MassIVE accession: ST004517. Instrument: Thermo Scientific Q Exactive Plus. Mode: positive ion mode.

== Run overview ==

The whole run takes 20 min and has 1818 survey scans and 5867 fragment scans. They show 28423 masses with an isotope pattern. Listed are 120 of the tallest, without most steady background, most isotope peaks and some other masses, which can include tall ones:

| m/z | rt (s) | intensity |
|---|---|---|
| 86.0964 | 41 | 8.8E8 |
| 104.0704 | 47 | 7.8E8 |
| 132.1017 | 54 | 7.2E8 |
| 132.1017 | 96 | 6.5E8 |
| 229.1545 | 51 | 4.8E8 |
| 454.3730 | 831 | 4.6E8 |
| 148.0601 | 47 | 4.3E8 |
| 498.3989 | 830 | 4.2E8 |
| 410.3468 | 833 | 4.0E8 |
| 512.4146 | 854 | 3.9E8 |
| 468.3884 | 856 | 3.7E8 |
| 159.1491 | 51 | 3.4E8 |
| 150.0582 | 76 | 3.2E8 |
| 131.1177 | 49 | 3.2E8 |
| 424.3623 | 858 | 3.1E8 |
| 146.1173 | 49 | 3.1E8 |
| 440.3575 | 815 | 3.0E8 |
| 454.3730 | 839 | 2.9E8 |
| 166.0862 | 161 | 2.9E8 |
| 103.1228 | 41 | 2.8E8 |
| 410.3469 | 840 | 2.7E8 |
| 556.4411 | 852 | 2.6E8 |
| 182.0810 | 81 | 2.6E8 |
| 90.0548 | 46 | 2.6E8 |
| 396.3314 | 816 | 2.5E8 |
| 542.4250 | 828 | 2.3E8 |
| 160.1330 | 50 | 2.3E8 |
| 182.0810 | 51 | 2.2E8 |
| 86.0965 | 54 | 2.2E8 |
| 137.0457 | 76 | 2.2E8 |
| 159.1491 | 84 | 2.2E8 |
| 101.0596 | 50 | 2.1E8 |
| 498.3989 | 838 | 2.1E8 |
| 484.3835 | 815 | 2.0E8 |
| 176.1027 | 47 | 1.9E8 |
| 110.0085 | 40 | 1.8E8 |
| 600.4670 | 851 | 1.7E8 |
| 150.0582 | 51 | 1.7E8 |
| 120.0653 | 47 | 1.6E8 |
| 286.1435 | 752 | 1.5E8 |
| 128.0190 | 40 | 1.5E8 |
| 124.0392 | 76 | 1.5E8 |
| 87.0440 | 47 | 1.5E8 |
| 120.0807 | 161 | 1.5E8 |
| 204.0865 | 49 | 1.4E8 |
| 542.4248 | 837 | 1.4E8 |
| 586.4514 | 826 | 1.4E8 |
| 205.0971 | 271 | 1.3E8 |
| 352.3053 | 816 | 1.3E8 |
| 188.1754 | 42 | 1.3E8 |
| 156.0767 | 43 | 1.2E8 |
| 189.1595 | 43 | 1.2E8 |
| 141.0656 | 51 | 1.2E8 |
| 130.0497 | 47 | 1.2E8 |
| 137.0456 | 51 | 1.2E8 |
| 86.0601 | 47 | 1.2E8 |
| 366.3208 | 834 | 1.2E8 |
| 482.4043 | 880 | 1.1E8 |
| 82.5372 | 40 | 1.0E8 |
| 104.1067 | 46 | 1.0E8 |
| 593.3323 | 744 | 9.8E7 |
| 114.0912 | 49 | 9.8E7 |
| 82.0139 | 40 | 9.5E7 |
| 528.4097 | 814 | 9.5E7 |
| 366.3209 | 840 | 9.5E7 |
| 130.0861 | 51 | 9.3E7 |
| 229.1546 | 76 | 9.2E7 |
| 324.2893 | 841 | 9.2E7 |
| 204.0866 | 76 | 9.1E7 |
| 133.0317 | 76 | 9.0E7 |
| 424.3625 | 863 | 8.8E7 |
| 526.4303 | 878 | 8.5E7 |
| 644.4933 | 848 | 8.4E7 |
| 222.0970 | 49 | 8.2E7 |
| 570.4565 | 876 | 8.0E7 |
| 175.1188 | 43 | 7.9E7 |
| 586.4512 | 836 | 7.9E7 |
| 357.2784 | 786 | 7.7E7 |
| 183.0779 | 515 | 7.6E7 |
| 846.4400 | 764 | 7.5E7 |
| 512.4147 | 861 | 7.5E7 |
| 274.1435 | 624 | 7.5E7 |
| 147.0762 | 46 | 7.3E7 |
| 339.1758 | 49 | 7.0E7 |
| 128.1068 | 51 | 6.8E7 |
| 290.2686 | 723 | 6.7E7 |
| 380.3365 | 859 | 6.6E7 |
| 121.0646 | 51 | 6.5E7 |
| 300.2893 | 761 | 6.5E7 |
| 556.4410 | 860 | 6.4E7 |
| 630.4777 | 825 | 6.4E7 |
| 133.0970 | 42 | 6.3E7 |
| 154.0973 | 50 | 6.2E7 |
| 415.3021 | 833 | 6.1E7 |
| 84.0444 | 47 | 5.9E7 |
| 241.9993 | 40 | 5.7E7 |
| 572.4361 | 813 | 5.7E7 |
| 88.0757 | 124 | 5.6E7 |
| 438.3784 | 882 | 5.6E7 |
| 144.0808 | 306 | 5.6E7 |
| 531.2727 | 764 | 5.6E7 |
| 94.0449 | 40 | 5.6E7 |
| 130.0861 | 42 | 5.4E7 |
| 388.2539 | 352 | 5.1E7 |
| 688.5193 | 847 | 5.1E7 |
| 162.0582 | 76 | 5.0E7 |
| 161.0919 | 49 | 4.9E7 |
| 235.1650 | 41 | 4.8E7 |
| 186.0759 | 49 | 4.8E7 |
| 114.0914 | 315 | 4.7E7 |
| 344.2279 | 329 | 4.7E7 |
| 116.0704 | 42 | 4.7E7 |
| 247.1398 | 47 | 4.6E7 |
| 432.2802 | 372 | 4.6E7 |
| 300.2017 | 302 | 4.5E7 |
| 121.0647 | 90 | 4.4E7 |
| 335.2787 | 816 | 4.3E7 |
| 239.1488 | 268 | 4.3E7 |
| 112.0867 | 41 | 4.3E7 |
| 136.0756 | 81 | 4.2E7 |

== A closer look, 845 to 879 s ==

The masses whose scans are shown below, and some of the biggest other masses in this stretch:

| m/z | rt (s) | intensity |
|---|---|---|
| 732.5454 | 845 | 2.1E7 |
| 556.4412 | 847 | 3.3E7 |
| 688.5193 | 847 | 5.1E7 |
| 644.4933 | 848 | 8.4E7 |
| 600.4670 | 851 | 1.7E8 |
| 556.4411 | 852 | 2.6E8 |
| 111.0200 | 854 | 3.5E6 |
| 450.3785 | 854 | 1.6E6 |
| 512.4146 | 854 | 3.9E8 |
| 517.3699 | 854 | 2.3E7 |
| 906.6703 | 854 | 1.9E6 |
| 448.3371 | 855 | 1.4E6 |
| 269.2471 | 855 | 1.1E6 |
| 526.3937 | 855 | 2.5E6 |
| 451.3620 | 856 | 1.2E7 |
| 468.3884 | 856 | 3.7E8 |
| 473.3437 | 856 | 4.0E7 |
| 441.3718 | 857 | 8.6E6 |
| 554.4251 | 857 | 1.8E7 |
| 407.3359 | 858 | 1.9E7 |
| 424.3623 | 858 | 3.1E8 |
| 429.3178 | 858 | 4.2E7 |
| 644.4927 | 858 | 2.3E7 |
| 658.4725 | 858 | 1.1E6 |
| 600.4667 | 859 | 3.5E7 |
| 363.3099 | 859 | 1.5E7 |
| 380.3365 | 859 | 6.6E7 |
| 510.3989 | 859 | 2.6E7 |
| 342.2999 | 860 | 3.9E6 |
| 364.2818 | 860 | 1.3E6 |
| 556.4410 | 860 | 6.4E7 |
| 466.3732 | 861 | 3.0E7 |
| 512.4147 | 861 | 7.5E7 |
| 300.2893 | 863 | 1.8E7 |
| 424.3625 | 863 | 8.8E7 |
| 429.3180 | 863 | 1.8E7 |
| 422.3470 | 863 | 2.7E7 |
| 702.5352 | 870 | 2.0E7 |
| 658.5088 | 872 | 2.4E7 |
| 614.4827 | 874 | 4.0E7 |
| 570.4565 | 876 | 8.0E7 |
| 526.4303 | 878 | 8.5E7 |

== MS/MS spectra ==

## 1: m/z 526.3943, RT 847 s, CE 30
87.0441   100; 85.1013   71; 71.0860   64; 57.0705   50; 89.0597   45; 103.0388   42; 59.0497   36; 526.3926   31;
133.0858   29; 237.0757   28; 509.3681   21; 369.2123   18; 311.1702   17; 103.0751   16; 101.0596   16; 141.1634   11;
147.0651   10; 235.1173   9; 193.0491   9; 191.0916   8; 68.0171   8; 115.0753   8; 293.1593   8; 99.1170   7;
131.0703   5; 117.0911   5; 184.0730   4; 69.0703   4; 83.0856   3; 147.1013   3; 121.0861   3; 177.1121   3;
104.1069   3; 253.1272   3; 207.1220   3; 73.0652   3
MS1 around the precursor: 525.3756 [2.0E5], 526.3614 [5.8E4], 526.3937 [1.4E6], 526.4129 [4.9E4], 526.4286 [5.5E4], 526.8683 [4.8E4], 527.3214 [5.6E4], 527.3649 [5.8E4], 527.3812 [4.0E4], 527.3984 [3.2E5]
C26H56NO9+; most likely C26H52O9 as [M+NH4]+. No structure assigned. (p = 0.95).
Peak assignments: 526.3926 precursor | 509.3681 C26H53O9+ (NH3 lost) | 369.2123 C16H33O9+ (C10H23N lost) | 311.1702 C13H27O8+ | 235.1173 C10H19O6+ | 193.0491 C10H9O4+ | 191.0916 C8H15O5+ | 147.0651 C6H11O4+ | 141.1634 C10H21+ | 133.0858 C6H13O3+ | 131.0703 C6H11O3+ | 117.0911 C6H13O2+ | 115.0753 C6H11O2+ | 103.0751 C5H11O2+ | 103.0388 C4H7O3+ | 101.0596 C5H9O2+ | 99.1170 C7H15+ | 89.0597 C4H9O2+ | 87.0441 C4H7O2+ | 85.1013 C6H13+ | 71.0860 C5H11+ | 69.0703 C5H9+ | 59.0497 C3H7O+ | 57.0705 C4H9+

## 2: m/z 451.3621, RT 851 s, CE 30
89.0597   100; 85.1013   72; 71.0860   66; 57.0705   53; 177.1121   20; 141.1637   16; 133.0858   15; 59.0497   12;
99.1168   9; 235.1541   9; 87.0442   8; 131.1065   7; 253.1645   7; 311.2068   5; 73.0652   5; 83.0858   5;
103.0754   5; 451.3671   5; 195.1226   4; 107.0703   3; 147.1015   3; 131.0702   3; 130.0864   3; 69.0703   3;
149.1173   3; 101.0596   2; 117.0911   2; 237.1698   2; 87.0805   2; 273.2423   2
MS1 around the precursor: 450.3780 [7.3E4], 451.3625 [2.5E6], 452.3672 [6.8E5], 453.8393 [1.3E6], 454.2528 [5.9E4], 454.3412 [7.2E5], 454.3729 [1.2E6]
Tentatively Hexaethylene glycol monododecyl ether, CCCCCCCCCCCCOCCOCCOCCOCCOCCOCCO or a related isomer (C24H50O7, [M+H]+). (p = 0.53). Likely class: Organooxygen compounds.
Peak assignments: 451.3671 precursor | 311.2068 C14H31O7+ (C10H20 lost) | 253.1645 C11H25O6+ (C13H26O lost) | 235.1541 C11H23O5+ | 141.1637 C10H21+ | 131.1065 C7H15O2+ | 103.0754 C5H11O2+ | 99.1168 C7H15+ | 87.0442 C4H7O2+ | 85.1013 C6H13+ | 83.0858 C6H11+ | 73.0652 C4H9O+ | 71.0860 C5H11+ | 59.0497 C3H7O+ | 57.0705 C4H9+

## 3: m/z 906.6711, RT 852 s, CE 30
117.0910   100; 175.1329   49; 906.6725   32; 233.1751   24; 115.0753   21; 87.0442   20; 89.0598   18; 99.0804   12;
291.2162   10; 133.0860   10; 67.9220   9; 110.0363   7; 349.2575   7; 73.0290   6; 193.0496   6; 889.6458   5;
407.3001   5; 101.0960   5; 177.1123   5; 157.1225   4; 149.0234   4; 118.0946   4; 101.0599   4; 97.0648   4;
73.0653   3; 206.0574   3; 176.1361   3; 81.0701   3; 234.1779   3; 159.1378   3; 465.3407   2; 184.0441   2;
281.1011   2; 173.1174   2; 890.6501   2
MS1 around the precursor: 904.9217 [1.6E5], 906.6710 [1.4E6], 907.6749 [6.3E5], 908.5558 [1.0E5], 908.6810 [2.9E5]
Likely CC(O)COC(C)COC(C)COC(C)COC(C)COC(C)COC(C)COC(C)COC(C)COC(C)COC(C)COC(C)COC(C)COC(C)COC(C)CO (C45H92O16, [M+NH4]+). A better scan would help confirm this. (p = 0.72).
Peak assignments: 906.6725 precursor | 889.6458 C45H93O16+ (NH3 lost) | 407.3001 C21H43O7+ | 349.2575 C18H37O6+ | 291.2162 C15H31O5+ | 233.1751 C12H25O4+ | 193.0496 C10H9O4+ | 177.1123 C8H17O4+ | 175.1329 C9H19O3+ | 157.1225 C9H17O2+ | 149.0234 C8H5O3+ | 133.0860 C6H13O3+ | 117.0910 C6H13O2+ | 115.0753 C6H11O2+ | 101.0960 C6H13O+ | 99.0804 C6H11O+ | 89.0598 C4H9O2+ | 87.0442 C4H7O2+ | 73.0290 C3H5O2+
Ranked candidates for C45H92O16 [M+NH4]+: CC(O)COC(C)COC(C)COC(C)COC(C)COC(C)COC(C)COC(C)COC(C)COC(C)COC(C)COC(C)COC(C)COC(C)COC(C)CO: 72% | something else: 28%

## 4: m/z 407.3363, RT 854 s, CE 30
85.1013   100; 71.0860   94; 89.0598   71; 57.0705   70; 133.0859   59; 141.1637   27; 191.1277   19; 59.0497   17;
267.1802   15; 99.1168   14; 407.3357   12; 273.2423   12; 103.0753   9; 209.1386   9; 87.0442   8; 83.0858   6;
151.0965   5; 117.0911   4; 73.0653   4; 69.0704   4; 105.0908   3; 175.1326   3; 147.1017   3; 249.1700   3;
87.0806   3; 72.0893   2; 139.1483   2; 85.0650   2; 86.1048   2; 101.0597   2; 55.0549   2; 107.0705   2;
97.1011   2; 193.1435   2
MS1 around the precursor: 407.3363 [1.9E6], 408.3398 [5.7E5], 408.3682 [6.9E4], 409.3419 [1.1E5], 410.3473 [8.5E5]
C22H47O6+; most likely C22H46O6 as [M+H]+. No structure assigned. (p = 0.99). Likely class: Organooxygen compounds.
Peak assignments: 407.3357 precursor | 273.2423 C16H33O3+ (C6H14O3 lost) | 267.1802 C12H27O6+ (C10H20 lost) | 209.1386 C9H21O5+ (C13H26O lost) | 191.1277 C9H19O4+ | 151.0965 C6H15O4+ | 141.1637 C10H21+ | 117.0911 C6H13O2+ | 103.0753 C5H11O2+ | 99.1168 C7H15+ | 87.0442 C4H7O2+ | 85.1013 C6H13+ | 83.0858 C6H11+ | 71.0860 C5H11+ | 59.0497 C3H7O+ | 57.0705 C4H9+
Ranked candidates for C22H46O6 [M+H]+: CCCCCCCCCCOCC(C)OCC(C)OCCOCCOCCO (in silico): 15% | something else: 85%

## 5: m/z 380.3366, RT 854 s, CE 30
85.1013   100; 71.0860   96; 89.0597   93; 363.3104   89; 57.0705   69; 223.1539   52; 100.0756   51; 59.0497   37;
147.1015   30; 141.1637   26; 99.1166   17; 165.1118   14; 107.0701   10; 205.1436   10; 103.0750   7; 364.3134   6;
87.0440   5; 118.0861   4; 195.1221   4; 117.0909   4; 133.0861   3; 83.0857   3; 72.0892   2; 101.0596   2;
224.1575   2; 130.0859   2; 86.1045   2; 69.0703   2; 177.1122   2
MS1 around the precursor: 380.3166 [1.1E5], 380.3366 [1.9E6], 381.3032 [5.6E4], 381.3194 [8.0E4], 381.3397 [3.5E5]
Composition C20H46NO5+; not identified further. (p = 0.98). Likely class: Organooxygen compounds.
Peak assignments: 363.3104 C20H43O5+ (NH3 lost) | 223.1539 C10H23O5+ (C10H23N lost) | 205.1436 C10H21O4+ | 165.1118 C7H17O4+ | 147.1015 C7H15O3+ | 141.1637 C10H21+ | 107.0701 C4H11O3+ | 103.0750 C5H11O2+ | 99.1166 C7H15+ | 87.0440 C4H7O2+ | 85.1013 C6H13+ | 71.0860 C5H11+ | 59.0497 C3H7O+ | 57.0705 C4H9+

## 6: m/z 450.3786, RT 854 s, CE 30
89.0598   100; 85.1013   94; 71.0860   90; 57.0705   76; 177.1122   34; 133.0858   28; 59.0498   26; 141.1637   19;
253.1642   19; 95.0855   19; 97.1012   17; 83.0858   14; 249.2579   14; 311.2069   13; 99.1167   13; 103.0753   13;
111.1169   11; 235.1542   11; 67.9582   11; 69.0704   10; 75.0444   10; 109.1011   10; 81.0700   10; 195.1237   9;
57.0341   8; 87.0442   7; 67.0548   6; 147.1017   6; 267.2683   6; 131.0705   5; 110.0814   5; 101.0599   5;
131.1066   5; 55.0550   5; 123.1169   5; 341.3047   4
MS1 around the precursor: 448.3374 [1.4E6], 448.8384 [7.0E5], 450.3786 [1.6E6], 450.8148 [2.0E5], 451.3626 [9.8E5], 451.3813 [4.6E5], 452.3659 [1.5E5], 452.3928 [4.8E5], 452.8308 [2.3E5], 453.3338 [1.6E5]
C24H52NO6+; most likely C24H48O6 as [M+NH4]+. No structure assigned. (p = 0.98).
Peak assignments: 341.3047 C21H41O3+ | 253.1642 C11H25O6+ (C13H27N lost) | 235.1542 C11H23O5+ | 147.1017 C7H15O3+ | 141.1637 C10H21+ | 131.1066 C7H15O2+ | 131.0705 C6H11O3+ | 123.1169 C9H15+ | 111.1169 C8H15+ | 109.1011 C8H13+ | 103.0753 C5H11O2+ | 101.0599 C5H9O2+ | 99.1167 C7H15+ | 97.1012 C7H13+ | 95.0855 C7H11+ | 87.0442 C4H7O2+ | 85.1013 C6H13+ | 83.0858 C6H11+ | 81.0700 C6H9+ | 75.0444 C3H7O2+ | 71.0860 C5H11+ | 69.0704 C5H9+ | 67.0548 C5H7+ | 59.0498 C3H7O+ | 57.0705 C4H9+ | 57.0341 C3H5O+ | 55.0550 C4H7+

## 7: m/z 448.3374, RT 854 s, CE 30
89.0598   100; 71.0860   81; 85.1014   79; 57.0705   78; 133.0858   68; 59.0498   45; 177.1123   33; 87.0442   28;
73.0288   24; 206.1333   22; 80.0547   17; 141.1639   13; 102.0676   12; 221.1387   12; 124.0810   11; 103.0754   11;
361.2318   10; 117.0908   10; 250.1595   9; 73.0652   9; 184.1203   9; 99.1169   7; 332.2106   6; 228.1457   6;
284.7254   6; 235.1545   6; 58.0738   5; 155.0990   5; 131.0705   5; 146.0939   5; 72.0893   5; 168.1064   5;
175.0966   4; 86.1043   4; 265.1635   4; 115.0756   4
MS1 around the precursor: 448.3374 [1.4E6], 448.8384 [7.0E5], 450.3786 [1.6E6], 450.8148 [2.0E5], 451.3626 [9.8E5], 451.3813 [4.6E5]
By mass alone: 141.1639 C10H21+, 133.0858 C6H13O3+, 117.0908 C6H13O2+, 103.0754 C5H11O2+, 99.1169 C7H15+, 89.0598 C4H9O2+, 87.0442 C4H7O2+, 85.1014 C6H13+, 73.0652 C4H9O+, 73.0288 C3H5O2+, 71.0860 C5H11+, 59.0498 C3H7O+, 57.0705 C4H9+. Possible markers: 133.0858 (polyethylene glycol unit), 89.0598 (polyethylene glycol unit).

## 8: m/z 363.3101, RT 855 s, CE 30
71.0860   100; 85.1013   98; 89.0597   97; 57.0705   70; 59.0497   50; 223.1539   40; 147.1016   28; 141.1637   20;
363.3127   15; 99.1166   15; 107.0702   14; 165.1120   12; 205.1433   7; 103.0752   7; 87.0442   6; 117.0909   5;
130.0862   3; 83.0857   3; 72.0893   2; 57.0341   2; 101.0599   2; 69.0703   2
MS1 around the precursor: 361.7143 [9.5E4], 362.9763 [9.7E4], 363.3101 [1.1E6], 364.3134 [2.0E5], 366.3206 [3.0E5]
Elutes with scan 5, whose fragments include this mass, so it may be a piece formed before the scan. Going by this scan only: Composition C20H43O5+; not identified further. (p = 0.96). Likely class: Organooxygen compounds. This ion alone may not settle the call.
Peak assignments: 363.3127 precursor | 223.1539 C10H23O5+ (C10H20 lost) | 205.1433 C10H21O4+ (C10H22O lost) | 165.1120 C7H17O4+ (C13H26O lost) | 147.1016 C7H15O3+ | 141.1637 C10H21+ | 117.0909 C6H13O2+ | 107.0702 C4H11O3+ | 103.0752 C5H11O2+ | 99.1166 C7H15+ | 87.0442 C4H7O2+ | 85.1013 C6H13+ | 71.0860 C5H11+ | 59.0497 C3H7O+ | 57.0705 C4H9+

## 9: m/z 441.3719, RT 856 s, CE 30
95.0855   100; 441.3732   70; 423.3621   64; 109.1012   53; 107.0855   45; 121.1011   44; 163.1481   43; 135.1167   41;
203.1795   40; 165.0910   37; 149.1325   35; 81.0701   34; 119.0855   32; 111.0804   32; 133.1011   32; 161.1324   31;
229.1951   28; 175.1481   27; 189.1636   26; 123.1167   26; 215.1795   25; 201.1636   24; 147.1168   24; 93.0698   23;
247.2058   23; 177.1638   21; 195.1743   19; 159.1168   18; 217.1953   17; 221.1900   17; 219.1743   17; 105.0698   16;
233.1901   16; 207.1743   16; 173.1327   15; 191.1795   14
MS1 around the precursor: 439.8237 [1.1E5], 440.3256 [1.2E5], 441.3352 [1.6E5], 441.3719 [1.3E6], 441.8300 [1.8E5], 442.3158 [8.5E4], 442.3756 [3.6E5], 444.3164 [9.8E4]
Composition C30H49O2+; not identified further. (p = 1.00).
Peak assignments: 441.3732 precursor | 423.3621 C30H47O+ (H2O lost) | 247.2058 C17H27O+ (C13H22O lost) | 233.1901 C16H25O+ | 229.1951 C17H25+ | 221.1900 C15H25O+ | 219.1743 C15H23O+ | 217.1953 C16H25+ | 215.1795 C16H23+ | 207.1743 C14H23O+ | 203.1795 C15H23+ | 201.1636 C15H21+ | 195.1743 C13H23O+ | 191.1795 C14H23+ | 189.1636 C14H21+ | 177.1638 C13H21+ | 175.1481 C13H19+ | 173.1327 C13H17+ | 165.0910 C10H13O2+ | 163.1481 C12H19+ | 161.1324 C12H17+ | 159.1168 C12H15+ | 149.1325 C11H17+ | 147.1168 C11H15+ | 135.1167 C10H15+ | 133.1011 C10H13+ | 123.1167 C9H15+ | 121.1011 C9H13+ | 119.0855 C9H11+ | 111.0804 C7H11O+ | 109.1012 C8H13+ | 107.0855 C8H11+ | 105.0698 C8H9+ | 95.0855 C7H11+ | 93.0698 C7H9+ | 81.0701 C6H9+

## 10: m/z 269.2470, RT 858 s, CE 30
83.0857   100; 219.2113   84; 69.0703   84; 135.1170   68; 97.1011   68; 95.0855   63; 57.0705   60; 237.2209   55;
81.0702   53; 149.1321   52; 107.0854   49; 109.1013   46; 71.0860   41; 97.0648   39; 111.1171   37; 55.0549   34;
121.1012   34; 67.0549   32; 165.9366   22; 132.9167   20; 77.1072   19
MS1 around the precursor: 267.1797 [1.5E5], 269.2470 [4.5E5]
Composition C17H33O2+; not identified further. (p = 1.00). Likely class: Fatty Acyls.
Peak assignments: 237.2209 C16H29O+ (CH4O lost) | 219.2113 C16H27+ | 135.1170 C10H15+ | 121.1012 C9H13+ | 111.1171 C8H15+ (C9H18O2 lost) | 109.1013 C8H13+ (C9H20O2 lost) | 107.0854 C8H11+ | 97.1011 C7H13+ (C10H20O2 lost) | 97.0648 C6H9O+ (C11H24O lost) | 95.0855 C7H11+ (C10H22O2 lost) | 83.0857 C6H11+ (C11H22O2 lost) | 81.0702 C6H9+ (C11H24O2 lost) | 71.0860 C5H11+ (C12H22O2 lost) | 69.0703 C5H9+ | 67.0549 C5H7+ | 57.0705 C4H9+ | 55.0549 C4H7+
Ranked candidates for C17H34O3 [M+H-H2O]+: methyl 7-hydroxyhexadecanoate, CCCCCCCCCC(O)CCCCCC(=O)OC: 7% | methyl 10-hydroxyhexadecanoate, CCCCCCC(O)CCCCCCCCC(=O)OC: 7% | methyl 8-hydroxyhexadecanoate, CCCCCCCCC(O)CCCCCCC(=O)OC: 6% | methyl 6-hydroxyhexadecanoate, CCCCCCCCCCC(O)CCCCC(=O)OC: 5% | methyl 9-hydroxyhexadecanoate, CCCCCCCC(O)CCCCCCCC(=O)OC: 3% | something else: 72%

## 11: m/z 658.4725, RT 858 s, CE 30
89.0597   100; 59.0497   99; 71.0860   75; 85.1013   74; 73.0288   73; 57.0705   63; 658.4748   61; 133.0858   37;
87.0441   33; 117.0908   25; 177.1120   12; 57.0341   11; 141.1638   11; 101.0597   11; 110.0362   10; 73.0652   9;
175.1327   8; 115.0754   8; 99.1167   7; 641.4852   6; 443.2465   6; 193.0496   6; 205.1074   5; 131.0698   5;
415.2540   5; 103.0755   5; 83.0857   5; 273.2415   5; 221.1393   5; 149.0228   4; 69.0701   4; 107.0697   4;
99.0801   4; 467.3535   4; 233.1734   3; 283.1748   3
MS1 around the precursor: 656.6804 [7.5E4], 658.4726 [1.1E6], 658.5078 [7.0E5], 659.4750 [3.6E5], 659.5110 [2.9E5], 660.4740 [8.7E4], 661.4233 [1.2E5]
C32H68NO12+; most likely C32H64O12 as [M+NH4]+. No structure assigned. (p = 0.94).
Peak assignments: 658.4748 precursor | 443.2465 C19H39O11+ | 415.2540 C18H39O10+ | 273.2415 C16H33O3+ | 205.1074 C9H17O5+ | 193.0496 C10H9O4+ | 177.1120 C8H17O4+ | 175.1327 C9H19O3+ | 149.0228 C8H5O3+ | 141.1638 C10H21+ | 133.0858 C6H13O3+ | 131.0698 C6H11O3+ | 117.0908 C6H13O2+ | 115.0754 C6H11O2+ | 107.0697 C4H11O3+ | 103.0755 C5H11O2+ | 101.0597 C5H9O2+ | 99.1167 C7H15+ | 99.0801 C6H11O+ | 89.0597 C4H9O2+ | 87.0441 C4H7O2+ | 85.1013 C6H13+ | 83.0857 C6H11+ | 73.0652 C4H9O+ | 73.0288 C3H5O2+ | 71.0860 C5H11+ | 69.0701 C5H9+ | 59.0497 C3H7O+ | 57.0705 C4H9+ | 57.0341 C3H5O+

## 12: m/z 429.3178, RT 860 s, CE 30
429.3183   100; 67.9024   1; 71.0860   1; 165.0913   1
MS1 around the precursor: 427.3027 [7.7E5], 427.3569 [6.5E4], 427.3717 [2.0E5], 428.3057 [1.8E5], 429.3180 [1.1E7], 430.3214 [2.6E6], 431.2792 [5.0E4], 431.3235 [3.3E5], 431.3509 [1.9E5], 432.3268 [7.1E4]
Comes out with scan 4, and the two masses fit one molecule, C22H46O6, as [M+H]+ there and [M+Na]+ here. That would make the ion C22H46NaO6+.
Peak assignments: 429.3183 precursor | 165.0913 C10H13O2+ | 71.0860 C5H11+

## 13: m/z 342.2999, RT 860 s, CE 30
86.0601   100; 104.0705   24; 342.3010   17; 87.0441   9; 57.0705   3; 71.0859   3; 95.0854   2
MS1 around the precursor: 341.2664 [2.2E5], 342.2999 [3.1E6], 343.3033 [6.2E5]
Putatively GABA-C16:0 (C20H39NO3, [M+H]+): C(=O)(CCCCCCCCCCCCCCC)NCCCC(=O)O The isomer N-Stearoylglycine fits about as well.
Peak assignments: 342.3010 precursor | 104.0705 C4H10NO2+ | 95.0854 C7H11+ | 87.0441 C4H7O2+ | 86.0601 C4H8NO+ | 71.0859 C5H11+ | 57.0705 C4H9+

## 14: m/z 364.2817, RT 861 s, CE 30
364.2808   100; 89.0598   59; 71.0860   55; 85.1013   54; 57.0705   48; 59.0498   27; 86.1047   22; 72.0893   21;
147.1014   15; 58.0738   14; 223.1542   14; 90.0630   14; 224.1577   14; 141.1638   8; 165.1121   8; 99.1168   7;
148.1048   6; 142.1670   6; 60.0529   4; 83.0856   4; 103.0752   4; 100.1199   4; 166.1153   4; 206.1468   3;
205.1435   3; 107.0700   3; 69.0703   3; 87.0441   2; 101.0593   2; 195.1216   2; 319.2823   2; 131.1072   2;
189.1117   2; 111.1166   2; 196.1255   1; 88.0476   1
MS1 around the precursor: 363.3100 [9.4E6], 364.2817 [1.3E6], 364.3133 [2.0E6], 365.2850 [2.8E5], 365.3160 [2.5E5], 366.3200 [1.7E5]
Comes out with scan 13, and together they fit one molecule, C20H39NO3, as [M+H]+ there and [M+Na]+ here. Tentatively GABA-C16:0, CCCCCCCCCCCCCCCC(=O)NCCCC(=O)O or a related isomer (C20H39NO3, [M+Na]+). (p = 0.65) Likely class: Fatty Acyls. This ion alone may not settle the call. The spectrum may be mixed.
Peak assignments: 364.2808 precursor | 147.1014 C7H15O3+ | 141.1638 C10H21+ | 107.0700 C4H11O3+ | 103.0752 C5H11O2+ | 99.1168 C7H15+ | 87.0441 C4H7O2+ | 85.1013 C6H13+ | 83.0856 C6H11+ | 71.0860 C5H11+ | 69.0703 C5H9+ | 59.0498 C3H7O+ | 57.0705 C4H9+

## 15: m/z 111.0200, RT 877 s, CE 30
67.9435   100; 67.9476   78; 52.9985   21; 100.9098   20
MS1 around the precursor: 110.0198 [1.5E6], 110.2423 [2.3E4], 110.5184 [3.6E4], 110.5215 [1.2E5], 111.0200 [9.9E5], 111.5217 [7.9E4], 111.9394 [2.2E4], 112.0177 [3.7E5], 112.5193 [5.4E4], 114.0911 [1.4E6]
Likely inorganic or metal-containing ion. (p = 0.65)

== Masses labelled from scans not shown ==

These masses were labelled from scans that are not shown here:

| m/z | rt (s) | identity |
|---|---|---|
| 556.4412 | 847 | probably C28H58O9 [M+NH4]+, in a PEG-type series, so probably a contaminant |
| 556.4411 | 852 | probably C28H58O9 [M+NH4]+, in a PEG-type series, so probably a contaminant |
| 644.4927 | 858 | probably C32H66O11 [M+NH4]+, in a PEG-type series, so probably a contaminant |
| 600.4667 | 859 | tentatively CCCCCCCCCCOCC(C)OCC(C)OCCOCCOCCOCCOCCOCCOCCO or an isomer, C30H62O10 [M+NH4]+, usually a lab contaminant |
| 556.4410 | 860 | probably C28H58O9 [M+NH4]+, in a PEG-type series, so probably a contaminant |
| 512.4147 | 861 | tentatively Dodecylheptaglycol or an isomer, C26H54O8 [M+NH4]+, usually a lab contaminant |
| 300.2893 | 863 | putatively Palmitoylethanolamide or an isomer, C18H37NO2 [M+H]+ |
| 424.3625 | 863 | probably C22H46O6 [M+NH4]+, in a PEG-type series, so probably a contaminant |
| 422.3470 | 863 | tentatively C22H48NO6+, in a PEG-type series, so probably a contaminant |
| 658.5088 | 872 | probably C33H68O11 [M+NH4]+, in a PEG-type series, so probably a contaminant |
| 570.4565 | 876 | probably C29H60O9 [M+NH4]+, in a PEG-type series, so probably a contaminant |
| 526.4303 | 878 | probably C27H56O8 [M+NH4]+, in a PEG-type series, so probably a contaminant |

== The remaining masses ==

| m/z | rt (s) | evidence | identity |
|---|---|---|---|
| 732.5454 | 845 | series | likely an ethoxylated polymer, one of a series 44.026 Da apart in neutral mass |
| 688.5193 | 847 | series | likely an ethoxylated polymer, one of a series 44.026 Da apart in neutral mass |
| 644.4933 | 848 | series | likely an ethoxylated polymer, one of a series 44.026 Da apart in neutral mass |
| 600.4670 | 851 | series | likely an ethoxylated polymer, one of a series 44.026 Da apart in neutral mass |
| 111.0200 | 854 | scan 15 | probably an inorganic or metal-containing ion |
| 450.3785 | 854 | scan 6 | probably C24H48O6 [M+NH4]+ |
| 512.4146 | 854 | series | likely an ethoxylated polymer, one of a series 44.026 Da apart in neutral mass |
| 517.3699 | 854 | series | likely an ethoxylated polymer, one of a series 44.026 Da apart in neutral mass |
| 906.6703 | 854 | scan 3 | likely CC(O)COC(C)COC(C)COC(C)COC(C)COC(C)COC(C)COC(C)COC(C)COC(C)COC(C)COC(C)COC(C)COC(C)COC(C)CO, C45H92O16 [M+NH4]+, usually a lab contaminant |
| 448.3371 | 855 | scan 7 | unlabelled |
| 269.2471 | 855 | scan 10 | C17H33O2+ |
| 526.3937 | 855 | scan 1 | probably C26H52O9 [M+NH4]+, in a PEG-type series, so probably a contaminant |
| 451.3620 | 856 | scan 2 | tentatively Hexaethylene glycol monododecyl ether or an isomer, C24H50O7 [M+H]+, usually a lab contaminant |
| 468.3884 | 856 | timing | probably [M+NH4]+ of the molecule that gives 451.3620 (tentatively Hexaethylene glycol monododecyl ether or an isomer), usually a lab contaminant |
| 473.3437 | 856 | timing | probably [M+Na]+ of the molecule that gives 451.3620 (tentatively Hexaethylene glycol monododecyl ether or an isomer), usually a lab contaminant |
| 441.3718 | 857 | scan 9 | C30H49O2+ |
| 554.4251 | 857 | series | likely an ethoxylated polymer, one of a series 44.026 Da apart in neutral mass |
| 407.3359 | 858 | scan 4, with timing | probably [M+H]+ of the molecule that gives 429.3178 (C22H46O6), in a PEG-type series, so probably a contaminant |
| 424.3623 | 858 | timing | probably [M+NH4]+ of the molecule that gives 429.3178 (C22H46O6), in a PEG-type series, so probably a contaminant |
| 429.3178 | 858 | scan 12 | probably C22H46O6 [M+Na]+, in a PEG-type series, so probably a contaminant |
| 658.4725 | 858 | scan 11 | probably C32H64O12 [M+NH4]+ |
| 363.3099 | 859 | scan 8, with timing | C20H43O5+, probably an in-source fragment of the molecule that gives 380.3365 (C20H46NO5+), in a PEG-type series, so probably a contaminant |
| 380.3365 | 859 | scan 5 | C20H46NO5+, in a PEG-type series, so probably a contaminant |
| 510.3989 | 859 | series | likely an ethoxylated polymer, one of a series 44.026 Da apart in neutral mass |
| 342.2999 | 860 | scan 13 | putatively GABA-C16:0 or an isomer, C20H39NO3 [M+H]+ |
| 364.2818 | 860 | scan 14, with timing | probably [M+Na]+ of the molecule that gives 342.2999 (putatively GABA-C16:0 or an isomer) |
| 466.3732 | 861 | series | likely an ethoxylated polymer, one of a series 44.026 Da apart in neutral mass |
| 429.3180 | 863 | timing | probably [M+Na]+ of the molecule that gives 424.3625 (C22H46O6), in a PEG-type series, so probably a contaminant |
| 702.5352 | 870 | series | likely an ethoxylated polymer, one of a series 44.026 Da apart in neutral mass |
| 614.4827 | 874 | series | likely an ethoxylated polymer, one of a series 44.026 Da apart in neutral mass |

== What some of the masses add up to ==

- At 856 s, 3 masses probably come from one molecule, tentatively Hexaethylene glycol monododecyl ether or an isomer (C24H50O7), usually a lab contaminant: 451.3620 [M+H]+, 473.3437 [M+Na]+ and 468.3884 [M+NH4]+.
- At 858 s, 3 masses probably come from one molecule, C22H46O6, in a PEG-type series, so probably a contaminant: 429.3178 [M+Na]+, 407.3359 [M+H]+ and 424.3623 [M+NH4]+.
- At 860 s, 2 masses probably come from one molecule, putatively GABA-C16:0 or an isomer (C20H39NO3): 342.2999 [M+H]+ and 364.2818 [M+Na]+.
- At 863 s, 2 masses probably come from one molecule, C22H46O6, in a PEG-type series, so probably a contaminant: 424.3625 [M+NH4]+ and 429.3180 [M+Na]+.